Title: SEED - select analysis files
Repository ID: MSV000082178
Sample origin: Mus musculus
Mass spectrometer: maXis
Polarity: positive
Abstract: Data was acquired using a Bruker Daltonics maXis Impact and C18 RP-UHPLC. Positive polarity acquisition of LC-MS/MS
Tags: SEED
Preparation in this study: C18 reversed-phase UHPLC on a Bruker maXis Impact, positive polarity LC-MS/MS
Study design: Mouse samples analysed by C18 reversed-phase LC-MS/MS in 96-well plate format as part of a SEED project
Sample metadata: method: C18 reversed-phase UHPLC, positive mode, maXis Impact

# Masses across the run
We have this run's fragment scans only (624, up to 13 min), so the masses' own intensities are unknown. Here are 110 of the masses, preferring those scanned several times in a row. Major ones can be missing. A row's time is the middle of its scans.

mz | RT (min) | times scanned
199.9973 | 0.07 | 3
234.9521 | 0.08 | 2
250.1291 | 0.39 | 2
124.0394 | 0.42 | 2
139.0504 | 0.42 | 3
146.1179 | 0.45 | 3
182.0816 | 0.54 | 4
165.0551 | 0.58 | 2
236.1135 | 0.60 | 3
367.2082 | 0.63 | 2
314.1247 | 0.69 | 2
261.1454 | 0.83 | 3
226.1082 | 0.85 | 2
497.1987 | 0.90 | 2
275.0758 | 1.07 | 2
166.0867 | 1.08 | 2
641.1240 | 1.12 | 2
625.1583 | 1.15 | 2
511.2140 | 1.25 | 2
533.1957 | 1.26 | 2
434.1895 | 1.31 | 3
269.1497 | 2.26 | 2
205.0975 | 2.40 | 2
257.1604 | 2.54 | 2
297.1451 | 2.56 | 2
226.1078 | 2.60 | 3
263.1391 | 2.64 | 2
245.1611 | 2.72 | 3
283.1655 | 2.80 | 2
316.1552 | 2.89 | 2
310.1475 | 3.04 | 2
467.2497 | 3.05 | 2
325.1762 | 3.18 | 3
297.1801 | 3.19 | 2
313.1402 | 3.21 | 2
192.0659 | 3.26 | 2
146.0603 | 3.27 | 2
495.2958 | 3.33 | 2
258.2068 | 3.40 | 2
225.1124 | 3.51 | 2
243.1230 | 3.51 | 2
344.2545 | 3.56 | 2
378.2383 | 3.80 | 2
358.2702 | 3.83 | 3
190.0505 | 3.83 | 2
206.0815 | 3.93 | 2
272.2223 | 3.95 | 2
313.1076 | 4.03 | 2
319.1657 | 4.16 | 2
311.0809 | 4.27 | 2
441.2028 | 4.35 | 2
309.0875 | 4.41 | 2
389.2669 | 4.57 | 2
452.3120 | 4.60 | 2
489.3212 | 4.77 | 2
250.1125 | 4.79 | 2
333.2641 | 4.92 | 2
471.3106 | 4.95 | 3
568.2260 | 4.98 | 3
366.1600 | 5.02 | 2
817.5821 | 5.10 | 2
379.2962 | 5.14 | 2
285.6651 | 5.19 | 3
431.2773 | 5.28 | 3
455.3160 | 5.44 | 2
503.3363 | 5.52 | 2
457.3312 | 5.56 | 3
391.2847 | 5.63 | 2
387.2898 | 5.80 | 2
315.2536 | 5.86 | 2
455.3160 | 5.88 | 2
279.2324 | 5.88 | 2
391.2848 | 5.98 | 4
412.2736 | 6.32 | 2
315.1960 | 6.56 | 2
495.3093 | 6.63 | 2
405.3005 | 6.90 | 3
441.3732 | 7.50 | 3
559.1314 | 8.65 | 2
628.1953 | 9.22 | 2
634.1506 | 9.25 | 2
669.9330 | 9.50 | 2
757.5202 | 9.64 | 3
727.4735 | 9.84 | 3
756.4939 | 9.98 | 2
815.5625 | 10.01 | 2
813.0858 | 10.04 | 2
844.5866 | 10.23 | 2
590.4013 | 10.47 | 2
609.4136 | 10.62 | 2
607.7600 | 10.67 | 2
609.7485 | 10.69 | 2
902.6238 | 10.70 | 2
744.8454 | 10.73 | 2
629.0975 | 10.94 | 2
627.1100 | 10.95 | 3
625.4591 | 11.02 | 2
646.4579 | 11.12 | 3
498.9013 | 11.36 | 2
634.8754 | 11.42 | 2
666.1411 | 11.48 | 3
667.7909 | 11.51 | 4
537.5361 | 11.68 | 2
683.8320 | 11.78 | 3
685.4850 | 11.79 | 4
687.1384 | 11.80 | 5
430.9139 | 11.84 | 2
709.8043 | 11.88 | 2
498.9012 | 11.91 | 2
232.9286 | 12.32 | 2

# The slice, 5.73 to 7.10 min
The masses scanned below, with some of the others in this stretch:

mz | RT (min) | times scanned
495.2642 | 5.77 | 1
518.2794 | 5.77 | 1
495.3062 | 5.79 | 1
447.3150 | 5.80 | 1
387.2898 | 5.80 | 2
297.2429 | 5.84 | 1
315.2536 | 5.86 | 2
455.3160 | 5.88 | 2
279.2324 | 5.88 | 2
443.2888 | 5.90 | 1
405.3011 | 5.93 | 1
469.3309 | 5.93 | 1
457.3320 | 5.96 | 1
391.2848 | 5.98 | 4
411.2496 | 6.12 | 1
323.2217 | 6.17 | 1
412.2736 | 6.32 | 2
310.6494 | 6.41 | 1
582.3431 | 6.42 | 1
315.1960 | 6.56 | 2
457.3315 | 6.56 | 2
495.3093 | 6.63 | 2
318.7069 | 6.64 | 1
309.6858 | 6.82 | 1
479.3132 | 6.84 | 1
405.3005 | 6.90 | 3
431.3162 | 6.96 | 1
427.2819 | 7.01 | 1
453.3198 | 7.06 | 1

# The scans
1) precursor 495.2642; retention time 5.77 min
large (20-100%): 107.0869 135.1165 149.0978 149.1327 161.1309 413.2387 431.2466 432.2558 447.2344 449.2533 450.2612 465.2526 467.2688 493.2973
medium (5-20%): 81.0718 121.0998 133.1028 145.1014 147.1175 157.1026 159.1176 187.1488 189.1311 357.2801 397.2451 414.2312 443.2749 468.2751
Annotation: Tentative composition C24H39N4O5S+. Estimated probability 0.56.
Assigned peaks: 135.1165: C10H15+; 145.1014: C11H13+; 147.1175: C11H15+; 149.1327: C11H17+; 159.1176: C12H15+; 187.1488: C14H19+; 189.1311: C10H21OS+; 397.2451: C19H33N4O5+ loss of C5H6S; 413.2387: C23H33N4OS+; 414.2312: C21H36NO5S+ loss of C3H3N3; 431.2466: C23H35N4O2S+ loss of CH2O2 + H2O; 432.2558: C23H36N4O2S+•; 465.2526: C23H37N4O4S+ loss of CH2O; 467.2688: C23H39N4O4S+ loss of CO
Candidates for C24H35N3O5S [M+NH4]+, with the chance of each: 39% CC12CCC3C(CCC4(O)CC(O)CCC34C=NNC(N)=S)C1(O)CCC2C1=CC(=O)OC1; 61% not listed

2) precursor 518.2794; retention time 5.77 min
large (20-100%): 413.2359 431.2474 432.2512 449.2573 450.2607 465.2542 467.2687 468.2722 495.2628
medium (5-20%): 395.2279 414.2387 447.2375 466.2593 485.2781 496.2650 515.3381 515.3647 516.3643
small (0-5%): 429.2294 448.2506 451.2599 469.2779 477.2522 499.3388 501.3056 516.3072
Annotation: Ranked ion formulas (unconfirmed): C25H44NO8S+, score 0.15.

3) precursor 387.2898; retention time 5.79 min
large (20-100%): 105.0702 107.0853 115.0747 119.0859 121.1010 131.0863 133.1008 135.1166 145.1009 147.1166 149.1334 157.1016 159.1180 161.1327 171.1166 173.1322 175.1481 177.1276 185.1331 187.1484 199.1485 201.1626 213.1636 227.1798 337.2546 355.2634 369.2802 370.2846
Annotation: Composition C25H39O3+; not identified further. Estimated probability 1.00. Likely class: Steroids and steroid derivatives.
Assigned peaks: 105.0702: C8H9+; 107.0853: C8H11+; 115.0747: C6H11O2+; 119.0859: C9H11+; 121.1010: C9H13+; 131.0863: C10H11+; 133.1008: C10H13+; 135.1166: C10H15+; 145.1009: C11H13+; 147.1166: C11H15+; 149.1334: C11H17+; 157.1016: C12H13+; 161.1327: C12H17+; 171.1166: C13H15+; 173.1322: C13H17+; 175.1481: C13H19+; 177.1276: C12H17O+; 185.1331: C14H17+; 187.1484: C14H19+; 199.1485: C15H19+; 213.1636: C16H21+; 227.1798: C17H23+; 355.2634: C24H35O2+ loss of CH4O; 369.2802: C25H37O2+ loss of H2O

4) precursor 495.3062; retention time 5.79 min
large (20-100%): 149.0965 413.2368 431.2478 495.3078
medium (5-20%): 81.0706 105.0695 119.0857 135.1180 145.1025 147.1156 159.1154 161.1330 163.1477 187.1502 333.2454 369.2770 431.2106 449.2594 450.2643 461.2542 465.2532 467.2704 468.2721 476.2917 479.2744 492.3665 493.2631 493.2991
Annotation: Small ions: 163.1477 C12H19+, 161.1330 C12H17+, 149.0965 C10H13O+, 119.0857 C9H11+, 105.0695 C8H9+.

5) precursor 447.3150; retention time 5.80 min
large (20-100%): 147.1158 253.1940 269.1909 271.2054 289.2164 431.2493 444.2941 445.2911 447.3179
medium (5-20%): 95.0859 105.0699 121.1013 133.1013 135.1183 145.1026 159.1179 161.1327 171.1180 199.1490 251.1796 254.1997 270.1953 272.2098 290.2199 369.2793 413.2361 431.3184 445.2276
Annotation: Small ions: 161.1327 C12H17+, 133.1013 C10H13+, 121.1013 C9H13+, 105.0699 C8H9+, 95.0859 C7H11+.

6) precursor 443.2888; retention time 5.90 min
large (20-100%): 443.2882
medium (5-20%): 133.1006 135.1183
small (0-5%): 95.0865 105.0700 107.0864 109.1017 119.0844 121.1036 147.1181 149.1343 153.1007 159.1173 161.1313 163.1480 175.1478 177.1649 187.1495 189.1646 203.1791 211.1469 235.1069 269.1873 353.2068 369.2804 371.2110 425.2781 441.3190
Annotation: Mass differences fit H2O to 425.2781. Small ions: 163.1480 C12H19+, 159.1173 C12H15+, 133.1006 C10H13+, 109.1017 C8H13+, 105.0700 C8H9+.

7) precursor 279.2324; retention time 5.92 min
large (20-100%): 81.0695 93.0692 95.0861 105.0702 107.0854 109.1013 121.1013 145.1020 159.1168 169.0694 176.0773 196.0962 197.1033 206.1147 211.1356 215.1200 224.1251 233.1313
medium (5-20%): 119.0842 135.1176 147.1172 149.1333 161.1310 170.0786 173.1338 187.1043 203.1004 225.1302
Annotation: Tentative composition C18H31O2+. Much of the strong signal is not assigned to this ion.

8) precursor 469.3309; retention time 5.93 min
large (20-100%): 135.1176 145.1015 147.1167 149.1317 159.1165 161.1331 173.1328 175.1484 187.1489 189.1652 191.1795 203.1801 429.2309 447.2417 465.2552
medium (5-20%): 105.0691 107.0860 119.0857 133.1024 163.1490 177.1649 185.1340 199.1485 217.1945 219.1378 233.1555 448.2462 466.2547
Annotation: Tentative composition C30H45O4+. Estimated probability 0.80.
Assigned peaks: 105.0691: C8H9+; 107.0860: C8H11+; 119.0857: C9H11+; 135.1176: C10H15+; 145.1015: C11H13+; 147.1167: C11H15+; 149.1317: C11H17+; 159.1165: C12H15+; 161.1331: C12H17+; 163.1490: C12H19+; 173.1328: C13H17+; 175.1484: C13H19+; 187.1489: C14H19+; 191.1795: C14H23+; 199.1485: C15H19+; 203.1801: C15H23+; 217.1945: C16H25+; 219.1378: C14H19O2+

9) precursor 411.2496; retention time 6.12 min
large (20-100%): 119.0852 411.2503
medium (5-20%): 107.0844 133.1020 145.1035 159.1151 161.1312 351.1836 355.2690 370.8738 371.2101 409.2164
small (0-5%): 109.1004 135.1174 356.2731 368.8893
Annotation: Tentative composition C24H36NaO4+. A better scan would help confirm this.

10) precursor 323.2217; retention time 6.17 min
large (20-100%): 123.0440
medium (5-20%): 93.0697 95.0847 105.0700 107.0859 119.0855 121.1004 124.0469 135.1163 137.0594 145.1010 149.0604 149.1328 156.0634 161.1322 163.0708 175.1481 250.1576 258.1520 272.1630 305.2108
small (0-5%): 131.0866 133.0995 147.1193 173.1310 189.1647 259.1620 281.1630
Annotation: Composition C19H31O4+; not identified further. Estimated probability 0.99.
Assigned peaks: 93.0697: C7H9+; 95.0847: C7H11+; 105.0700: C8H9+; 107.0859: C8H11+; 119.0855: C9H11+; 121.1004: C9H13+; 123.0440: C7H7O2+; 135.1163: C10H15+; 137.0594: C8H9O2+; 145.1010: C11H13+; 149.0604: C9H9O2+; 149.1328: C11H17+; 161.1322: C12H17+; 175.1481: C13H19+; 189.1647: C14H21+; 305.2108: C19H29O3+ loss of H2O

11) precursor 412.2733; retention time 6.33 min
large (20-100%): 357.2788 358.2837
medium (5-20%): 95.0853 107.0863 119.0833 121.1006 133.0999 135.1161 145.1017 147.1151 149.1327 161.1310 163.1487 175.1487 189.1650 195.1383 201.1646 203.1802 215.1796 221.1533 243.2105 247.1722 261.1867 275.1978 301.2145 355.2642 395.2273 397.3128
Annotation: Small ions: 163.1487 C12H19+, 149.1327 C11H17+, 145.1017 C11H13+, 95.0853 C7H11+.

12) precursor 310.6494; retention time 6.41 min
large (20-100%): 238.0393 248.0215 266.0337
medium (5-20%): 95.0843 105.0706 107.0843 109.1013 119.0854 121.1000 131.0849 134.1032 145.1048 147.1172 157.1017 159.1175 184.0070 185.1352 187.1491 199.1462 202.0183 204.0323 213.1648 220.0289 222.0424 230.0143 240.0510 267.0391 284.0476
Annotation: Small ions: 109.1013 C8H13+.

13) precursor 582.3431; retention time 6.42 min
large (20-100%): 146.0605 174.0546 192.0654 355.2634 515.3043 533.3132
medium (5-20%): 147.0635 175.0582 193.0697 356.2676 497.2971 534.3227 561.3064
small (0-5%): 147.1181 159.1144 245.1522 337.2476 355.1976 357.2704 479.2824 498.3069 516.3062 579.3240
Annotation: C34H48NO7+; most likely C34H47NO7 as [M+H]+. No structure assigned. A better scan would help confirm this. Estimated probability 0.86.
Assigned peaks: 146.0605: C9H8NO+; 174.0546: C10H8NO2+; 192.0654: C10H10NO3+; 355.2634: C24H35O2+; 515.3043: C33H41NO4+•; 533.3132: C33H43NO5+•; 534.3227: C33H44NO5+ loss of CH4O2
Candidates for C34H47NO7 [M+H]+, with the chance of each: 18% CC(CCC(=O)O)C1CCC2C3C(O)CC4CC(OC(=O)CC5C(=O)Nc6ccccc65)CCC4(C)C3CC(O)C12C (in silico); 82% not listed

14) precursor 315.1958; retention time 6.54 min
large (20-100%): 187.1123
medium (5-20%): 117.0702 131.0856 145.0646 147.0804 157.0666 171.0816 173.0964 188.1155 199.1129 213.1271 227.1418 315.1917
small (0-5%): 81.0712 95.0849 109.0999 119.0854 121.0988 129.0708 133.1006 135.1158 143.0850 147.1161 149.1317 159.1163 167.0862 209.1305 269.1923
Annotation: Tentatively CC(C)c1ccc2c(c1)C(=O)CC1C(C)(C(=O)O)CCCC21C (C20H26O3, [M+H]+). Estimated probability 0.65.
Assigned peaks: 95.0849: C7H11+; 117.0702: C9H9+; 119.0854: C9H11+; 131.0856: C10H11+; 133.1006: C10H13+; 143.0850: C11H11+; 145.0646: C10H9O+; 147.0804: C10H11O+; 147.1161: C11H15+; 173.0964: C12H13O+; 187.1123: C13H15O+; 213.1271: C15H17O+
Candidates for C20H26O3 [M+H]+, with the chance of each: 65% CC(C)c1ccc2c(c1)C(=O)CC1C(C)(C(=O)O)CCCC21C; 6% CC(C)c1ccc2c(c1)C(=O)CC1C(C)(C)CCCC21C(=O)O; 5% CC(C)c1ccc2c(c1)C(=O)CC1C(C)(OC=O)CCCC21C; 4% CC(C)c1ccc2c(c1)CC(=O)C1C(C)(C(=O)O)CCCC21C; 4% CC(C)c1ccc2c(c1)C(=O)CC1(C)C(C(=O)O)CCCC21C; 16% not listed

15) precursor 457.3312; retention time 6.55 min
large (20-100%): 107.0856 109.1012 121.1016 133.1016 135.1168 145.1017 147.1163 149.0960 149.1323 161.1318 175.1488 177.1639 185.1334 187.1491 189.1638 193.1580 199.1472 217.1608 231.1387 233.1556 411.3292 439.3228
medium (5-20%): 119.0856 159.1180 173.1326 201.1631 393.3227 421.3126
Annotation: C29H45O4+; most likely C29H44O4 as [M+H]+. No structure assigned. Estimated probability 0.85.
Assigned peaks: 107.0856: C8H11+; 109.1012: C8H13+; 119.0856: C9H11+; 121.1016: C9H13+; 133.1016: C10H13+; 135.1168: C10H15+; 145.1017: C11H13+; 147.1163: C11H15+; 149.0960: C10H13O+; 149.1323: C11H17+; 161.1318: C12H17+; 173.1326: C13H17+; 175.1488: C13H19+; 177.1639: C13H21+; 185.1334: C14H17+; 187.1491: C14H19+; 189.1638: C14H21+; 193.1580: C13H21O+; 201.1631: C15H21+; 231.1387: C15H19O2+
Candidates for C29H44O4 [M+H]+, with the chance of each: 9% 30-Norhederagenin, C=C1CCC2(C(=O)O)CCC3(C)C(=CCC4C5(C)CCC(O)C(C)(CO)C5CCC43C)C2C1; 4% CC(C)=CCCC1=C2C(CC3(C)C2CC(O)C2C4(C)CCC(O)C(C)C4CCC23C)OC1=O; 87% not listed

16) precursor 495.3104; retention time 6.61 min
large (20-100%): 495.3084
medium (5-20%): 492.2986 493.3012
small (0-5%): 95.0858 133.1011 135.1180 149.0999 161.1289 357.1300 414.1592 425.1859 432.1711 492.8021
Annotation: Small ions: 161.1289 C7H17N2O2+, 133.1011 C10H13+, 95.0858 C7H11+.

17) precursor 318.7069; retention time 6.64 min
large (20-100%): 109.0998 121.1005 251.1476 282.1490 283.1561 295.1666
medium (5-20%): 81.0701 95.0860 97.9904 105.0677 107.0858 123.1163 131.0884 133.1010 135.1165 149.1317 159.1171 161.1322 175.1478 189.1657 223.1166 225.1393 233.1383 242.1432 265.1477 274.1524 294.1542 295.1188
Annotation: Small ions: 107.0858 C8H11+, 95.0860 C7H11+, 81.0701 C6H9+.

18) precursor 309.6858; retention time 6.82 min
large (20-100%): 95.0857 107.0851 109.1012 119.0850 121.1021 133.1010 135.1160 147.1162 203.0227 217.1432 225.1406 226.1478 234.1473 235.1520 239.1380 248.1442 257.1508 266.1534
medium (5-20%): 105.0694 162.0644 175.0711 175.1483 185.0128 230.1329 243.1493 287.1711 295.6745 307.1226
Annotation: Small ions: 109.1012 C8H13+, 107.0851 C8H11+, 105.0694 C8H9+, 95.0857 C7H11+.

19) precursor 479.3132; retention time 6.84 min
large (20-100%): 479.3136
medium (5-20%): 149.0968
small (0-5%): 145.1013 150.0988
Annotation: Composition C29H44NaO4+; not identified further. This ion alone may not settle the call. Estimated probability 0.93.
Assigned peaks: 145.1013: C11H13+; 149.0968: C10H13O+; 479.3136: C29H44NaO4+ precursor

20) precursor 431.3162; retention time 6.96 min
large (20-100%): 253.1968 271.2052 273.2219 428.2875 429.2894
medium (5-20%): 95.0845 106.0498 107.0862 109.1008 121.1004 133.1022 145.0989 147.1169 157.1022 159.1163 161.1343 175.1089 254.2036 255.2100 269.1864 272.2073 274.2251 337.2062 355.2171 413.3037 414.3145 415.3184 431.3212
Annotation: C27H43O4+; most likely C27H42O4 as [M+H]+. No structure assigned. A better scan would help confirm this. Estimated probability 0.92.
Assigned peaks: 107.0862: C8H11+; 109.1008: C8H13+; 121.1004: C9H13+; 133.1022: C10H13+; 147.1169: C11H15+; 157.1022: C12H13+; 159.1163: C12H15+; 255.2100: C19H27+; 271.2052: C19H27O+; 273.2219: C19H29O+; 413.3037: C27H41O3+ loss of H2O

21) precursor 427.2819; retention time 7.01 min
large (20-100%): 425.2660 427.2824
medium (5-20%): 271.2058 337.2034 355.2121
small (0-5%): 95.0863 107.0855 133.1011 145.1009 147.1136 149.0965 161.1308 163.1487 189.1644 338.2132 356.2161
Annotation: Composition C25H40NaO4+; not identified further. This ion alone may not settle the call.

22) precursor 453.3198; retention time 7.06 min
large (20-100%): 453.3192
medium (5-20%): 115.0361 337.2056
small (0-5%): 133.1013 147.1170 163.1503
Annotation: C24H46NaO6+; most likely C24H46O6 as [M+Na]+. No structure assigned. A better scan would help confirm this. Estimated probability 0.88.
Assigned peaks: 115.0361: C3H8NaO3+; 133.1013: C10H13+; 147.1170: C11H15+; 453.3192: C24H46NaO6+ precursor

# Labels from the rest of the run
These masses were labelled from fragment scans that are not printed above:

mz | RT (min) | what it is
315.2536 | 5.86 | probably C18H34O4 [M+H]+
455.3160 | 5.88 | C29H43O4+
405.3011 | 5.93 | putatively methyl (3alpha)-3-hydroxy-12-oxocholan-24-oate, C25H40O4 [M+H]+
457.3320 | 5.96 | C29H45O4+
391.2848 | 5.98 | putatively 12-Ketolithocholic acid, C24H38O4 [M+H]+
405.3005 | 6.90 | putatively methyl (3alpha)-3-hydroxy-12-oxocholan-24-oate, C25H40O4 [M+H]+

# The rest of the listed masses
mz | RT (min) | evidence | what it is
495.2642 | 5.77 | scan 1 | tentatively C24H39N4O5S+
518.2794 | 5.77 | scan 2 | not assigned
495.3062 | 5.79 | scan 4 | not assigned
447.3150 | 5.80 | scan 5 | not assigned
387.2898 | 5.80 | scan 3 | C25H39O3+
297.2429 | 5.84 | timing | probably [M+H-H2O]+ of the molecule that gives 315.2536 (C18H34O4)
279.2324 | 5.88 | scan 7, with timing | probably [M+H-2H2O]+ of the molecule that gives 315.2536 (C18H34O4)
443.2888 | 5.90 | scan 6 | not assigned
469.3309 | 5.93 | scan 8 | tentatively C30H45O4+
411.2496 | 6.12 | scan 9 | tentatively C24H36NaO4+
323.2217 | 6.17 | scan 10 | C19H31O4+
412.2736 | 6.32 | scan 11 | not assigned
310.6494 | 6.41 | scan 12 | not assigned
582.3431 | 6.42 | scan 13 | probably C34H47NO7 [M+H]+
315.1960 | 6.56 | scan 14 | tentatively CC(C)c1ccc2c(c1)C(=O)CC1C(C)(C(=O)O)CCCC21C, C20H26O3 [M+H]+
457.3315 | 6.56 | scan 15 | probably C29H44O4 [M+H]+
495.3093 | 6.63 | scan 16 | not assigned
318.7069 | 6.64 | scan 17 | not assigned
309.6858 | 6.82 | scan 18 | not assigned
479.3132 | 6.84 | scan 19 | probably C29H44NaO4+
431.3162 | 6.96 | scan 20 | probably C27H42O4 [M+H]+
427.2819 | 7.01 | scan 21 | probably C25H40NaO4+
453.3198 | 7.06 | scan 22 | probably C24H46O6 [M+Na]+

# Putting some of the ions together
- At 5.86 min, 3 masses probably come from one molecule, C18H34O4: 315.2536 [M+H]+, 297.2429 [M+H-H2O]+ and 279.2324 [M+H-2H2O]+.